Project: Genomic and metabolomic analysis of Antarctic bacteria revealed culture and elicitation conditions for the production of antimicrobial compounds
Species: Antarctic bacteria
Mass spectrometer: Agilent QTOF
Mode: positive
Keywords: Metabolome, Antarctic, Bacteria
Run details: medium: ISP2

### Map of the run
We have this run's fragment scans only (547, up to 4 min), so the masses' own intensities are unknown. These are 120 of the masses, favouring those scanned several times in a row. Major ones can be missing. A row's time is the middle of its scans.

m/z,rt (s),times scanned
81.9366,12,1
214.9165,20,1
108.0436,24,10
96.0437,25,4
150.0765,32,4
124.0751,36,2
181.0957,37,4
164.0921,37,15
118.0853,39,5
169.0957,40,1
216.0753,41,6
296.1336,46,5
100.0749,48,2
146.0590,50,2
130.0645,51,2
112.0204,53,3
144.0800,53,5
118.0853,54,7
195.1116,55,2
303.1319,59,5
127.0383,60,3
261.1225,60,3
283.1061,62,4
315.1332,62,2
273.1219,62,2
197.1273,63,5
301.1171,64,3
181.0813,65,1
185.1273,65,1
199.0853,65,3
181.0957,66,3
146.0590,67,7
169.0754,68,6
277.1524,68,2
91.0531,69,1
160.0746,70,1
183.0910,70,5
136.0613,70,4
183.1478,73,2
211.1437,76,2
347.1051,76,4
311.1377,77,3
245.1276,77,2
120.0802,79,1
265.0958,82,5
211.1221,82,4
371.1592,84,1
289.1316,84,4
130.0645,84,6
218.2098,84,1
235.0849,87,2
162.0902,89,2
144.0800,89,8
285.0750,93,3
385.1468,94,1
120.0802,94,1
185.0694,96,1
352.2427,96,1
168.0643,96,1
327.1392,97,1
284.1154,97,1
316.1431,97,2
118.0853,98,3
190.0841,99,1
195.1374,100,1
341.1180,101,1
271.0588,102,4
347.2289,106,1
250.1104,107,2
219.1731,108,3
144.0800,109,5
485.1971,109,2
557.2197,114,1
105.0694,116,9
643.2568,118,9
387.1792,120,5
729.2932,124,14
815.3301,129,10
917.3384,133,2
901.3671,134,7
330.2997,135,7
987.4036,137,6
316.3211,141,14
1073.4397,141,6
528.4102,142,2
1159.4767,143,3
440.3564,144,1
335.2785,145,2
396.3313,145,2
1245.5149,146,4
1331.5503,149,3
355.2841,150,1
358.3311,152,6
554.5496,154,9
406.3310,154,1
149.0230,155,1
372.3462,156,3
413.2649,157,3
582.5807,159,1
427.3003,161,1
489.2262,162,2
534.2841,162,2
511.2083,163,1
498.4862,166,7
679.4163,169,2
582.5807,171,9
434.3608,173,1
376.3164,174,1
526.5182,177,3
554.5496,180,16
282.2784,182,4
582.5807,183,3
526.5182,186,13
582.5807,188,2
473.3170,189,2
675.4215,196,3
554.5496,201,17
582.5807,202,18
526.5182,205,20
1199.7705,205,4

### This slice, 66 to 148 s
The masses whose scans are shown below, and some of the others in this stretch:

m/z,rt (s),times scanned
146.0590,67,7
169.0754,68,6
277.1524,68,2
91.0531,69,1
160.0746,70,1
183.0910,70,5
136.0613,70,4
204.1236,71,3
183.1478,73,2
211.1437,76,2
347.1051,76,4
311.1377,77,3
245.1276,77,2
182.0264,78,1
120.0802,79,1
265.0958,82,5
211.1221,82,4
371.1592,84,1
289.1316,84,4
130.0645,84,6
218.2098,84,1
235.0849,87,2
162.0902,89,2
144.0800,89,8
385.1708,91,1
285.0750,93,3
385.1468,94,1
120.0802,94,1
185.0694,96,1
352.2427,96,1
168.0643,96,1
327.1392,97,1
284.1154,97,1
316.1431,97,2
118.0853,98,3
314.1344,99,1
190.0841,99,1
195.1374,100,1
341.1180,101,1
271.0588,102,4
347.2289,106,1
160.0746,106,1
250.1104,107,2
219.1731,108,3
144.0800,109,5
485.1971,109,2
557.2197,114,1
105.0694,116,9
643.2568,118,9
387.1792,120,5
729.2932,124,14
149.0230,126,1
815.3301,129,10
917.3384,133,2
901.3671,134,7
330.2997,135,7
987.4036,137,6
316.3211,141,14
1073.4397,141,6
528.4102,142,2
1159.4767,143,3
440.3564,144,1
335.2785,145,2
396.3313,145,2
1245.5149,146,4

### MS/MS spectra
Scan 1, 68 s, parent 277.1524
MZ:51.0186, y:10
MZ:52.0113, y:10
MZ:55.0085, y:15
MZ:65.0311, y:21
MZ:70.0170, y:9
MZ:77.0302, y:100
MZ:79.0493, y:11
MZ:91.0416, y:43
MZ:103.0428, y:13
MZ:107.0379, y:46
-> The ion is C15H21N2O3+. A better scan would help confirm this. Some main peaks are unassigned, so the spectrum may be mixed.

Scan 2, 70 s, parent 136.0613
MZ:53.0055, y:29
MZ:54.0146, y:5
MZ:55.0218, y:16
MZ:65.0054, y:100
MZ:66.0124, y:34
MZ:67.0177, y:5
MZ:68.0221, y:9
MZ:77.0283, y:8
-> Ion formula probably C5H6N5+. A better scan would help confirm this. Some main peaks are unassigned, so the spectrum may be mixed.

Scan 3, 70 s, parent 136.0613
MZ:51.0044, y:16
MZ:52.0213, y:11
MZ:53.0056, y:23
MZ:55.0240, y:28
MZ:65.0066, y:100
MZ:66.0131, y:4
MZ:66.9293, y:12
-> Ion formula probably C5H6N5+. A better scan would help confirm this. Some main peaks are unassigned, so the spectrum may be mixed.

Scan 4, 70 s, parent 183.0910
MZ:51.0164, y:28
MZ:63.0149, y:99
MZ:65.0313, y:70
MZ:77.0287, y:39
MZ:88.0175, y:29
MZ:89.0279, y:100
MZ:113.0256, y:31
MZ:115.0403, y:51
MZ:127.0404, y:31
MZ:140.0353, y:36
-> Ion formula probably C12H11N2+. A better scan would help confirm this. Some main peaks are unassigned, so the spectrum may be mixed.

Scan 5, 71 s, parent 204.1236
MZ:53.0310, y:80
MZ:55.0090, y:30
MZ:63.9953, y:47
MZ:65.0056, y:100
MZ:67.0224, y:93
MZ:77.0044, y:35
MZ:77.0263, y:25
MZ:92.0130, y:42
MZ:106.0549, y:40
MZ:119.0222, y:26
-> The ion is C10H14N5+. A better scan would help confirm this. Some main peaks are unassigned, so the spectrum may be mixed.

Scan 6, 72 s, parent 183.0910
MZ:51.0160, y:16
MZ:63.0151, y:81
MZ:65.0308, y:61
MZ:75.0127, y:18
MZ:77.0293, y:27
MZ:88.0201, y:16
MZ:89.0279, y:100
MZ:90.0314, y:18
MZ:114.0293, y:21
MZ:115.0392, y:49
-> Ion formula probably C12H11N2+. A better scan would help confirm this. Some main peaks are unassigned, so the spectrum may be mixed.

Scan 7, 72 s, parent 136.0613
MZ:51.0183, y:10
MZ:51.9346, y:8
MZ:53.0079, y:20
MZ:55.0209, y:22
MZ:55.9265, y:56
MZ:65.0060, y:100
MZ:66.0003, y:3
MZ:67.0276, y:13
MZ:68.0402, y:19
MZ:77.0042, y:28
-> Ion formula probably C5H6N5+. Some main peaks are unassigned, so the spectrum may be mixed.

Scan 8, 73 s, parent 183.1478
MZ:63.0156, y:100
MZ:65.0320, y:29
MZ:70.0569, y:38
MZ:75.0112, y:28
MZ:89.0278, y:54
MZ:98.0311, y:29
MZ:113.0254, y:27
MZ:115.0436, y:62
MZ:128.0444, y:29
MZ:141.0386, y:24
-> Ion formula probably C10H19N2O+. A better scan would help confirm this. Some main peaks are unassigned, so the spectrum may be mixed.

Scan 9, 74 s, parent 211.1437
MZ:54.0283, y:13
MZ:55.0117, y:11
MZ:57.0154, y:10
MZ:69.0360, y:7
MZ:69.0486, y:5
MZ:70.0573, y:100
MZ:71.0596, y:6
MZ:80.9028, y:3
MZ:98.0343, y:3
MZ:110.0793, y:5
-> Ion formula probably C11H19N2O2+. A better scan would help confirm this. Some main peaks are unassigned, so the spectrum may be mixed.

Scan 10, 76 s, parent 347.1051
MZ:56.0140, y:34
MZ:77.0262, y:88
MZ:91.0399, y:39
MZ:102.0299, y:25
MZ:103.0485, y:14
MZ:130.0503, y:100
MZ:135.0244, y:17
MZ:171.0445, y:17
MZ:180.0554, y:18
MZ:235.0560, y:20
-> Tentative formulas, best first: C17H19N2O4S+ 0.64. Top candidate: [M+H]+ of C17H18N2O4S. Under C17H19N2O4S+: fragment formulas: 235.0560 C16H11S+, 135.0244 C8H7S+, 130.0503 C5H8NO3+, 103.0485 C3H7N2O2+, 91.0399 C3H7O3+, 56.0140 C2H2NO+.

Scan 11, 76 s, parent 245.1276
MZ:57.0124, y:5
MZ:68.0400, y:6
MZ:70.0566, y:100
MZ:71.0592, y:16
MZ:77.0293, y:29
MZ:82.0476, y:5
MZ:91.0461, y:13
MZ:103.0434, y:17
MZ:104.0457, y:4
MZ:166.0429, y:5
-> Ion formula probably C14H17N2O2+. A better scan would help confirm this. Some main peaks are unassigned, so the spectrum may be mixed.

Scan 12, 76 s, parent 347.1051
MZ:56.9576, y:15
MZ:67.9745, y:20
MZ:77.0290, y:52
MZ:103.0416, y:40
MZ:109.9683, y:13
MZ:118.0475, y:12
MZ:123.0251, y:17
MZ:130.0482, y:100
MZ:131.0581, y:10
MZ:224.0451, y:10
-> Tentative formulas, best first: C17H19N2O4S+ 0.29.

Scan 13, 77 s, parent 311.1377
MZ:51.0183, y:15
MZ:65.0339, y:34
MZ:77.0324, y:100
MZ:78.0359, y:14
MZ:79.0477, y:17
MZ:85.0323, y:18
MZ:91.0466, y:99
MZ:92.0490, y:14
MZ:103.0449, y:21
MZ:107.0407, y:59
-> The ion is C18H19N2O3+. A better scan would help confirm this. Some main peaks are unassigned, so the spectrum may be mixed.

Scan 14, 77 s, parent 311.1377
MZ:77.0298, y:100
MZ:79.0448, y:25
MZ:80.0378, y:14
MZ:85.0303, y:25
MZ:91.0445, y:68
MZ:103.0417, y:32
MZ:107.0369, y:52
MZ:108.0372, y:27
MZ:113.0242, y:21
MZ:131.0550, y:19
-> The ion is C18H19N2O3+. A better scan would help confirm this. Some main peaks are unassigned, so the spectrum may be mixed.

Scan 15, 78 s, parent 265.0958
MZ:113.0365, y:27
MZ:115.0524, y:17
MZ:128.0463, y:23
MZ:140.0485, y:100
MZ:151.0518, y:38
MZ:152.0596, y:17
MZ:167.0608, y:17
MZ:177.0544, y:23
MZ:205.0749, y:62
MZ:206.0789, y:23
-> Likely formula C16H12N2O2 ([M+H]+, ion C16H13N2O2+). A better scan would help confirm this.
Fragment ions:
m/z 115.0524 C9H7+
m/z 140.0485 C10H6N+
m/z 167.0608 C11H7N2+ loss of C5H6O2
m/z 205.0749 C14H9N2+ loss of C2H4O2

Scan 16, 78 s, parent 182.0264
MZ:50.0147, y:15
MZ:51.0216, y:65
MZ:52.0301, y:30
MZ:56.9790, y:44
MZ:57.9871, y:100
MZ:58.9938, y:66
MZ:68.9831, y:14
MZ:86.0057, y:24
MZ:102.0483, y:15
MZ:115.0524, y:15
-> Ion formula probably C8H8NO2S+.
Fragment ions:
m/z 51.0216 C4H3+
m/z 56.9790 C2HS+
m/z 58.9938 C2H3S+
m/z 86.0057 C3H4NS+ loss of C5H4O2

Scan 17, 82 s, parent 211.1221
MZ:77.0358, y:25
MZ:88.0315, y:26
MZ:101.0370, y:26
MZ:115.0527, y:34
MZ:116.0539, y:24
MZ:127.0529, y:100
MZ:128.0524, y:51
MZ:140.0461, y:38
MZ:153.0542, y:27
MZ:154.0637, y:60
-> The ion is C14H15N2+. A better scan would help confirm this.

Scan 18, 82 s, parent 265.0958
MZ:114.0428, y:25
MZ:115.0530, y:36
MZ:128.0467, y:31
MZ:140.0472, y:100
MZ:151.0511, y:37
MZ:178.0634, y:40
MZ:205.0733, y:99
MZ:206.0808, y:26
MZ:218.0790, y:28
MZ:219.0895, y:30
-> Likely formula C16H12N2O2 ([M+H]+, ion C16H13N2O2+).
Structure candidates for C16H12N2O2 [M+H]+, most likely first:
21% Perlolyrine, OCc1ccc(-c2nccc3c2[nH]c2ccccc23)o1
7% 2-(1H-indolizino[8,7-b]indol-2-yl)acetic acid, O=C(O)CC1=Cn2ccc3c4ccccc4nc-3c2C1
3% [2-(9H-pyrido[3,4-b]indol-1-yl)furan-3-yl]methanol, OCc1ccoc1-c1nccc2c1[nH]c1ccccc12
69% something else
Fragment ions:
m/z 115.0530 C9H7+
m/z 151.0511 C7H7N2O2+
m/z 178.0634 C13H8N+ loss of C3H5NO2
m/z 205.0733 C14H9N2+ loss of C2H4O2
m/z 219.0895 C15H11N2+ loss of CH2O2

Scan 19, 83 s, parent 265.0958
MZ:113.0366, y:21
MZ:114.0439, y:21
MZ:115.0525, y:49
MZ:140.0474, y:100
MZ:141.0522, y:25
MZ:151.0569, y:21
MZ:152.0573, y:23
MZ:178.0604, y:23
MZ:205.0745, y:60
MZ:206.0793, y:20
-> Likely formula C16H12N2O2 ([M+H]+, ion C16H13N2O2+). A better scan would help confirm this.
Structure candidates for C16H12N2O2 [M+H]+, most likely first:
34% Perlolyrine, OCc1ccc(-c2nccc3c2[nH]c2ccccc23)o1
66% something else
Fragment ions:
m/z 113.0366 C9H5+
m/z 115.0525 C9H7+
m/z 140.0474 C10H6N+
m/z 205.0745 C14H9N2+ loss of C2H4O2

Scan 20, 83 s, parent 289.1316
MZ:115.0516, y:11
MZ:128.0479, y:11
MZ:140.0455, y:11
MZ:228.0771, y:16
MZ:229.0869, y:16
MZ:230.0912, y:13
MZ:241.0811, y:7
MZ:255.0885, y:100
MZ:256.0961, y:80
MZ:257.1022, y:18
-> Ion formula probably C19H17N2O+.
Fragment ions:
m/z 128.0479 C9H6N+
m/z 255.0885 C18H11N2+

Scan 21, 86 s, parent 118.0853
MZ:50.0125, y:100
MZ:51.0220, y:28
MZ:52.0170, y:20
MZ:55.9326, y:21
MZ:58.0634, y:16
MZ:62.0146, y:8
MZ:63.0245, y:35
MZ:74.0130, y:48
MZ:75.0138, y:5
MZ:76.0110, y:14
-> The ion is C5H12NO2+. A better scan would help confirm this. Some main peaks are unassigned, so the spectrum may be mixed.

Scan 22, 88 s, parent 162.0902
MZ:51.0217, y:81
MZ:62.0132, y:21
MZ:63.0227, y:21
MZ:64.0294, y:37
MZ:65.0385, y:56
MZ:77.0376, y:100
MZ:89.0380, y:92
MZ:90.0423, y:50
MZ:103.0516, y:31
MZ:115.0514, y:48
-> The ion is C10H12NO+.
Fragment ions:
m/z 51.0217 C4H3+
m/z 63.0227 C5H3+ loss of C5H9NO
m/z 65.0385 C5H5+ loss of C5H7NO
m/z 77.0376 C6H5+ loss of C4H7NO
m/z 89.0380 C7H5+ loss of C3H7NO

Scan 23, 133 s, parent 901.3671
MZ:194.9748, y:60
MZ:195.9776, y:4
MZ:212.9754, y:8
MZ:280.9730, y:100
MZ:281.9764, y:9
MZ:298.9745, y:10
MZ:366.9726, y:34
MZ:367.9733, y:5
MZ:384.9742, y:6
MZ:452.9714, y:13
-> [M+Na]+ of C40H62O21, probably CC(O)CC(=O)OC(C)CC(=O)OC(C)CC(=O)OC(C)CC(=O)OC(C)CC(=O)OC(C)CC(=O)OC(C)CC(=O)OC(C)CC(=O)OC(C)CC(=O)OC(C)CC(=O)O. Class: Carboxylic acids and derivatives. A better scan would help confirm this.
Structure candidates for C40H62O21 [M+Na]+, most likely first:
72% CC(O)CC(=O)OC(C)CC(=O)OC(C)CC(=O)OC(C)CC(=O)OC(C)CC(=O)OC(C)CC(=O)OC(C)CC(=O)OC(C)CC(=O)OC(C)CC(=O)OC(C)CC(=O)O
28% something else

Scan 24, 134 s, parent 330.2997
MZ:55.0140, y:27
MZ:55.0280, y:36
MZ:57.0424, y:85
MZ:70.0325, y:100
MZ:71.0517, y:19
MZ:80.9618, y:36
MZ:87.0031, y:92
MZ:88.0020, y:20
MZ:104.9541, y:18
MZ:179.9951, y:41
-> Ion formula probably C19H40NO3+. Some main peaks are unassigned, so the spectrum may be mixed.

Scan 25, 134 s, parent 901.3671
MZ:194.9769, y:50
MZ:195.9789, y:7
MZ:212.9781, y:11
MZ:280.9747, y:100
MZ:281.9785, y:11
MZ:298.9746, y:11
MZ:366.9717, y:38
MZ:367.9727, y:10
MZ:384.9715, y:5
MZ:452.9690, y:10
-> [M+Na]+ of C40H62O21, probably CC(O)CC(=O)OC(C)CC(=O)OC(C)CC(=O)OC(C)CC(=O)OC(C)CC(=O)OC(C)CC(=O)OC(C)CC(=O)OC(C)CC(=O)OC(C)CC(=O)OC(C)CC(=O)O. Class: Carboxylic acids and derivatives. A better scan would help confirm this.
Structure candidates for C40H62O21 [M+Na]+, most likely first:
72% CC(O)CC(=O)OC(C)CC(=O)OC(C)CC(=O)OC(C)CC(=O)OC(C)CC(=O)OC(C)CC(=O)OC(C)CC(=O)OC(C)CC(=O)OC(C)CC(=O)OC(C)CC(=O)O
28% something else

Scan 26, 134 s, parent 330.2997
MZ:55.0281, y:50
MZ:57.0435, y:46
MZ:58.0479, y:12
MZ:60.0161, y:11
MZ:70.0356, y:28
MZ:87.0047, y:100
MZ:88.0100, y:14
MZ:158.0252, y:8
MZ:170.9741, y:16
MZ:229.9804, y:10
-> Ion formula probably C19H40NO3+. A better scan would help confirm this. Some main peaks are unassigned, so the spectrum may be mixed.

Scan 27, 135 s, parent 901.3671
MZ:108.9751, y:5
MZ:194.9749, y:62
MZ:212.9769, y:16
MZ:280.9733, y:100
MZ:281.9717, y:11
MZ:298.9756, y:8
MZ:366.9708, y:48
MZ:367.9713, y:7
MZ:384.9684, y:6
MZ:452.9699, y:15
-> [M+Na]+ of C40H62O21, probably CC(O)CC(=O)OC(C)CC(=O)OC(C)CC(=O)OC(C)CC(=O)OC(C)CC(=O)OC(C)CC(=O)OC(C)CC(=O)OC(C)CC(=O)OC(C)CC(=O)OC(C)CC(=O)O. Class: Carboxylic acids and derivatives. A better scan would help confirm this.
Structure candidates for C40H62O21 [M+Na]+, most likely first:
72% CC(O)CC(=O)OC(C)CC(=O)OC(C)CC(=O)OC(C)CC(=O)OC(C)CC(=O)OC(C)CC(=O)OC(C)CC(=O)OC(C)CC(=O)OC(C)CC(=O)OC(C)CC(=O)O
28% something else

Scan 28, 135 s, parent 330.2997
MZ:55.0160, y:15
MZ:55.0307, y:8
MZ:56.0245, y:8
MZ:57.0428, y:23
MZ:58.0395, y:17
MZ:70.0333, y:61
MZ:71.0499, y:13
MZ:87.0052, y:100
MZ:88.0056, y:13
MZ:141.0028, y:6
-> Ion formula probably C19H40NO3+. A better scan would help confirm this. Some main peaks are unassigned, so the spectrum may be mixed.

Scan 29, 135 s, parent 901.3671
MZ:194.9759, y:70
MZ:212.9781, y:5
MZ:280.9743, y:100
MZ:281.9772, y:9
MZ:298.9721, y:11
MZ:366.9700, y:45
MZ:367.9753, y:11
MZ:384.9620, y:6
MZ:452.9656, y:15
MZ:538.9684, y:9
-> [M+Na]+ of C40H62O21, probably CC(O)CC(=O)OC(C)CC(=O)OC(C)CC(=O)OC(C)CC(=O)OC(C)CC(=O)OC(C)CC(=O)OC(C)CC(=O)OC(C)CC(=O)OC(C)CC(=O)OC(C)CC(=O)O. Class: Carboxylic acids and derivatives. A better scan would help confirm this.
Structure candidates for C40H62O21 [M+Na]+, most likely first:
72% CC(O)CC(=O)OC(C)CC(=O)OC(C)CC(=O)OC(C)CC(=O)OC(C)CC(=O)OC(C)CC(=O)OC(C)CC(=O)OC(C)CC(=O)OC(C)CC(=O)OC(C)CC(=O)O
28% something else
Fragment ions:
m/z 384.9620 C11H6NaO14+

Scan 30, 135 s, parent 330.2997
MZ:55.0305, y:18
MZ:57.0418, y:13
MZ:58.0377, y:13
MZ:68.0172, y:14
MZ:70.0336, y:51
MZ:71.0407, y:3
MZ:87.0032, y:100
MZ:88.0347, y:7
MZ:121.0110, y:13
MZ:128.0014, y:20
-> Ion formula probably C19H40NO3+. A better scan would help confirm this. Some main peaks are unassigned, so the spectrum may be mixed.

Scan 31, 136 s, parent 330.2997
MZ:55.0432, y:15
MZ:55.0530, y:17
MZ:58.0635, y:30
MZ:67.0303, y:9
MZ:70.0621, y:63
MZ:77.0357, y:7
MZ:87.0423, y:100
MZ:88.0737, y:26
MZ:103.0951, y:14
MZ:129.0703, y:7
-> Ion formula probably C19H40NO3+.
Fragment ions:
m/z 55.0530 C4H7+
m/z 58.0635 C3H8N+
m/z 87.0423 C4H7O2+

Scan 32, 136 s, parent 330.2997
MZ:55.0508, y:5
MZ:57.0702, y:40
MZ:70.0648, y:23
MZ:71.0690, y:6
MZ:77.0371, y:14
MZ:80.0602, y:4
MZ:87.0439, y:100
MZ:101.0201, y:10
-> Likely formula C19H39NO3 ([M+H]+, ion C19H40NO3+).
Fragment ions:
m/z 57.0702 C4H9+
m/z 70.0648 C4H8N+
m/z 77.0371 C6H5+
m/z 87.0439 C4H7O2+

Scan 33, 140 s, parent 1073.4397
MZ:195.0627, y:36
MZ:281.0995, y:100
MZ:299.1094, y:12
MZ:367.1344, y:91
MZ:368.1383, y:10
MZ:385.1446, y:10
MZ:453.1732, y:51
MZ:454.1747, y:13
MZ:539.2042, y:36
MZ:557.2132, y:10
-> Likely formula C48H74O25 ([M+Na]+, ion C48H74NaO25+). Class: Carboxylic acids and derivatives.
Structure candidates for C48H74O25 [M+Na]+, most likely first:
22% CC(O)CC(=O)OC(C)CC(=O)OC(C)CC(=O)OC(C)CC(=O)OC(C)CC(=O)OC(C)CC(=O)OC(C)CC(=O)OC(C)CC(=O)OC(C)CC(=O)OC(C)CC(=O)OC(C)CC(=O)OC(C)CC(=O)O (in silico)
78% something else

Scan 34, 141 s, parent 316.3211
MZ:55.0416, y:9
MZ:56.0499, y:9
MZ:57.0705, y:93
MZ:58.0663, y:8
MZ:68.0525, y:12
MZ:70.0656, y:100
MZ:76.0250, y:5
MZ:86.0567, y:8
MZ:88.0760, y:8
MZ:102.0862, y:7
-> [M+H]+ of C19H41NO2; a weak lead is 2-[2-hydroxyethyl(pentadecyl)amino]ethanol, CCCCCCCCCCCCCCCN(CCO)CCO or something close to it. Class: Organonitrogen compounds.
Fragment ions:
m/z 56.0499 C3H6N+
m/z 57.0705 C4H9+
m/z 58.0663 C3H8N+
m/z 70.0656 C4H8N+
m/z 88.0760 C4H10NO+

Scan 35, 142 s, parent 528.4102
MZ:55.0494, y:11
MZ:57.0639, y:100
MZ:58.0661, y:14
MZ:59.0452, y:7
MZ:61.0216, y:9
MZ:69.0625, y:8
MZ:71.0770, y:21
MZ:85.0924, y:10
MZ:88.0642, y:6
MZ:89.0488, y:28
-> Ion formula probably C26H58NO9+. A better scan would help confirm this. Some main peaks are unassigned, so the spectrum may be mixed.

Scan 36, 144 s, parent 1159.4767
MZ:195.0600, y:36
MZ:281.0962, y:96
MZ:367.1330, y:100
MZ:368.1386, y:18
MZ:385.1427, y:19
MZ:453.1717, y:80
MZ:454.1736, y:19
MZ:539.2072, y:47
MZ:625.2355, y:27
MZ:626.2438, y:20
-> Likely formula C52H80O27 ([M+Na]+, ion C52H80NaO27+).
Structure candidates for C52H80O27 [M+Na]+, most likely first:
18% CC(O)CC(=O)OC(C)CC(=O)OC(C)CC(=O)OC(C)CC(=O)OC(C)CC(=O)OC(C)CC(=O)OC(C)CC(=O)OC(C)CC(=O)OC(C)CC(=O)OC(C)CC(=O)OC(C)CC(=O)OC(C)CC(=O)OC(C)CC(=O)O (in silico)
82% something else

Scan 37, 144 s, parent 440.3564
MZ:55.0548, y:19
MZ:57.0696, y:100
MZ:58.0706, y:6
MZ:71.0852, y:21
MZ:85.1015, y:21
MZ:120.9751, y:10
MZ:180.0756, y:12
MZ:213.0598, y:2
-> Likely formula C22H46O7 ([M+NH4]+, ion C22H50NO7+). Class: Organooxygen compounds.
Structure candidates for C22H46O7 [M+NH4]+, most likely first:
50% CCCCCCCCCCOCCOCCOCCOCCOCCOCCO
50% something else
Fragment ions:
m/z 55.0548 C4H7+
m/z 57.0696 C4H9+
m/z 71.0852 C5H11+
m/z 85.1015 C6H13+

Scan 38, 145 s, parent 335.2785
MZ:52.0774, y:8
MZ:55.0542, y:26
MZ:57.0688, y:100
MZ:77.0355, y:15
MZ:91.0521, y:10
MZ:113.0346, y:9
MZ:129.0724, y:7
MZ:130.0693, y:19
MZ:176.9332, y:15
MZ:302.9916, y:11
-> Likely formula C18H38O5 ([M+H]+, ion C18H39O5+). Class: Organooxygen compounds. A better scan would help confirm this.
Structure candidates for C18H38O5 [M+H]+, most likely first:
42% 2-[2-[2-(2-decoxyethoxy)ethoxy]ethoxy]ethanol, CCCCCCCCCCOCCOCCOCCOCCO
5% 2-[2-[2-[2-(3-methylnonoxy)ethoxy]ethoxy]ethoxy]ethanol, CCCCCCC(C)CCOCCOCCOCCOCCO
53% something else
Fragment ions:
m/z 55.0542 C4H7+
m/z 57.0688 C4H9+

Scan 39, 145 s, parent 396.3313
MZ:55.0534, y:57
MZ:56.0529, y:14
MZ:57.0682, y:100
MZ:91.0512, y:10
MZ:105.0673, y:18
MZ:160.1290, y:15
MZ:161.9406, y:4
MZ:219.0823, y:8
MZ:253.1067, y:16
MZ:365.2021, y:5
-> Likely formula C20H42O6 ([M+NH4]+, ion C20H46NO6+). A better scan would help confirm this.
Structure candidates for C20H42O6 [M+NH4]+, most likely first:
27% 2-[2-[2-[2-(2-decoxyethoxy)ethoxy]ethoxy]ethoxy]ethanol, CCCCCCCCCCOCCOCCOCCOCCOCCO
6% 2-[2-[12-[2-(2-hydroxyethoxy)ethoxy]dodecoxy]ethoxy]ethanol, OCCOCCOCCCCCCCCCCCCOCCOCCO
67% something else
Fragment ions:
m/z 55.0534 C4H7+
m/z 57.0682 C4H9+

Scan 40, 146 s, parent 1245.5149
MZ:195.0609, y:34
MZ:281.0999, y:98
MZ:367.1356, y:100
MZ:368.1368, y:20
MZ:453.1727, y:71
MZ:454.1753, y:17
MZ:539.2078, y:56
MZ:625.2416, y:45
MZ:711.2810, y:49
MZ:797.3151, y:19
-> Likely formula C56H86O29 ([M+Na]+, ion C56H86NaO29+).
Structure candidates for C56H86O29 [M+Na]+, most likely first:
22% CC(O)CC(=O)OC(C)CC(=O)OC(C)CC(=O)OC(C)CC(=O)OC(C)CC(=O)OC(C)CC(=O)OC(C)CC(=O)OC(C)CC(=O)OC(C)CC(=O)OC(C)CC(=O)OC(C)CC(=O)OC(C)CC(=O)OC(C)CC(=O)OC(C)CC(=O)O (in silico)
78% something else
Fragment ions:
m/z 195.0609 C8H12NaO4+

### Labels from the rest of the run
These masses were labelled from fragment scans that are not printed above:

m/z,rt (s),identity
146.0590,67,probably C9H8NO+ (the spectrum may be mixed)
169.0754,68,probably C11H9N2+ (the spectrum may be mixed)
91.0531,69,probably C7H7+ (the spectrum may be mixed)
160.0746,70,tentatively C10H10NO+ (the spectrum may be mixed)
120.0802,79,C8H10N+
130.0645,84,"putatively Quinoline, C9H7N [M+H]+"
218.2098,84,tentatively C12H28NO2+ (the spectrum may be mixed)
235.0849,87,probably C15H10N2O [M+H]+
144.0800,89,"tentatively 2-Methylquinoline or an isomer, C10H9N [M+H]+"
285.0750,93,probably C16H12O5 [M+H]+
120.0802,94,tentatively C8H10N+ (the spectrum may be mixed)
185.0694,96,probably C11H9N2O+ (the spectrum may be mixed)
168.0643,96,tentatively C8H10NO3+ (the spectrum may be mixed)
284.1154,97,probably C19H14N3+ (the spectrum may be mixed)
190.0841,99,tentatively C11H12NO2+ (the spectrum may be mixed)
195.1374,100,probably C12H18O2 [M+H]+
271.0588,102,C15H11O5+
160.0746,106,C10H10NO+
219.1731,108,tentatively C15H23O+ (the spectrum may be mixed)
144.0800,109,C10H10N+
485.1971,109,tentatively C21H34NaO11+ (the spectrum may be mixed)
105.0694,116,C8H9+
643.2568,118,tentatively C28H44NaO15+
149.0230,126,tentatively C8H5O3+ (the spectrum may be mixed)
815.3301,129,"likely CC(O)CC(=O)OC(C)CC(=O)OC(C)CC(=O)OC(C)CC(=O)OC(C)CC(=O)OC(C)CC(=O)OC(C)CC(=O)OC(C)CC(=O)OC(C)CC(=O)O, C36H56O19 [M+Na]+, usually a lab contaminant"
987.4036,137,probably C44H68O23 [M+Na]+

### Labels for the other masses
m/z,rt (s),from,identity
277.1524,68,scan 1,probably C15H21N2O3+ (the spectrum may be mixed)
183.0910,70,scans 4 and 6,tentatively C12H11N2+ (the spectrum may be mixed)
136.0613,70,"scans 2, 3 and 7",tentatively C5H6N5+ (the spectrum may be mixed)
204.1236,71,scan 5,probably C10H14N5+ (the spectrum may be mixed)
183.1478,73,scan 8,tentatively C10H19N2O+ (the spectrum may be mixed)
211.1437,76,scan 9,tentatively C11H19N2O2+ (the spectrum may be mixed)
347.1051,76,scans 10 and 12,no label
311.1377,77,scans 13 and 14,probably C18H19N2O3+ (the spectrum may be mixed)
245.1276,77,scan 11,tentatively C14H17N2O2+ (the spectrum may be mixed)
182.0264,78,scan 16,tentatively C8H8NO2S+
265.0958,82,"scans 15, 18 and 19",probably C16H12N2O2 [M+H]+
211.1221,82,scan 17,probably C14H15N2+
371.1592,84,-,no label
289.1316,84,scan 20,tentatively C19H17N2O+
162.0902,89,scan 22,C10H12NO+
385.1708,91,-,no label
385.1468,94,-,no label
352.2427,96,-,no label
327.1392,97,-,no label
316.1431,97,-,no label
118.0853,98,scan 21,probably C5H12NO2+ (the spectrum may be mixed)
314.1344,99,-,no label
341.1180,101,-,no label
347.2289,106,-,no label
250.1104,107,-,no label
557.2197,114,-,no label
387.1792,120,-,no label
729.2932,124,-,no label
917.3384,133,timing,probably [M+K]+ of the molecule that gives 901.3671 (C40H62O21)
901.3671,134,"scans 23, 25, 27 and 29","likely CC(O)CC(=O)OC(C)CC(=O)OC(C)CC(=O)OC(C)CC(=O)OC(C)CC(=O)OC(C)CC(=O)OC(C)CC(=O)OC(C)CC(=O)OC(C)CC(=O)OC(C)CC(=O)O, C40H62O21 [M+Na]+"
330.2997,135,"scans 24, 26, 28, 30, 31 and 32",probably C19H39NO3 [M+H]+
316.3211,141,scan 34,"tentatively 2-[2-hydroxyethyl(pentadecyl)amino]ethanol or an isomer, C19H41NO2 [M+H]+, usually a lab contaminant"
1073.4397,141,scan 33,probably C48H74O25 [M+Na]+
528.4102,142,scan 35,tentatively C26H58NO9+ (the spectrum may be mixed)
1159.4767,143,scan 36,probably C52H80O27 [M+Na]+
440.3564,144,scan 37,probably C22H46O7 [M+NH4]+
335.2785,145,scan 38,probably C18H38O5 [M+H]+
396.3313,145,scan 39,probably C20H42O6 [M+NH4]+
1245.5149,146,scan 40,probably C56H86O29 [M+Na]+

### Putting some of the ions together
- At 134 s, 2 masses probably come from one molecule, likely CC(O)CC(=O)OC(C)CC(=O)OC(C)CC(=O)OC(C)CC(=O)OC(C)CC(=O)OC(C)CC(=O)OC(C)CC(=O)OC(C)CC(=O)OC(C)CC(=O)OC(C)CC(=O)O (C40H62O21): 901.3671 [M+Na]+ and 917.3384 [M+K]+.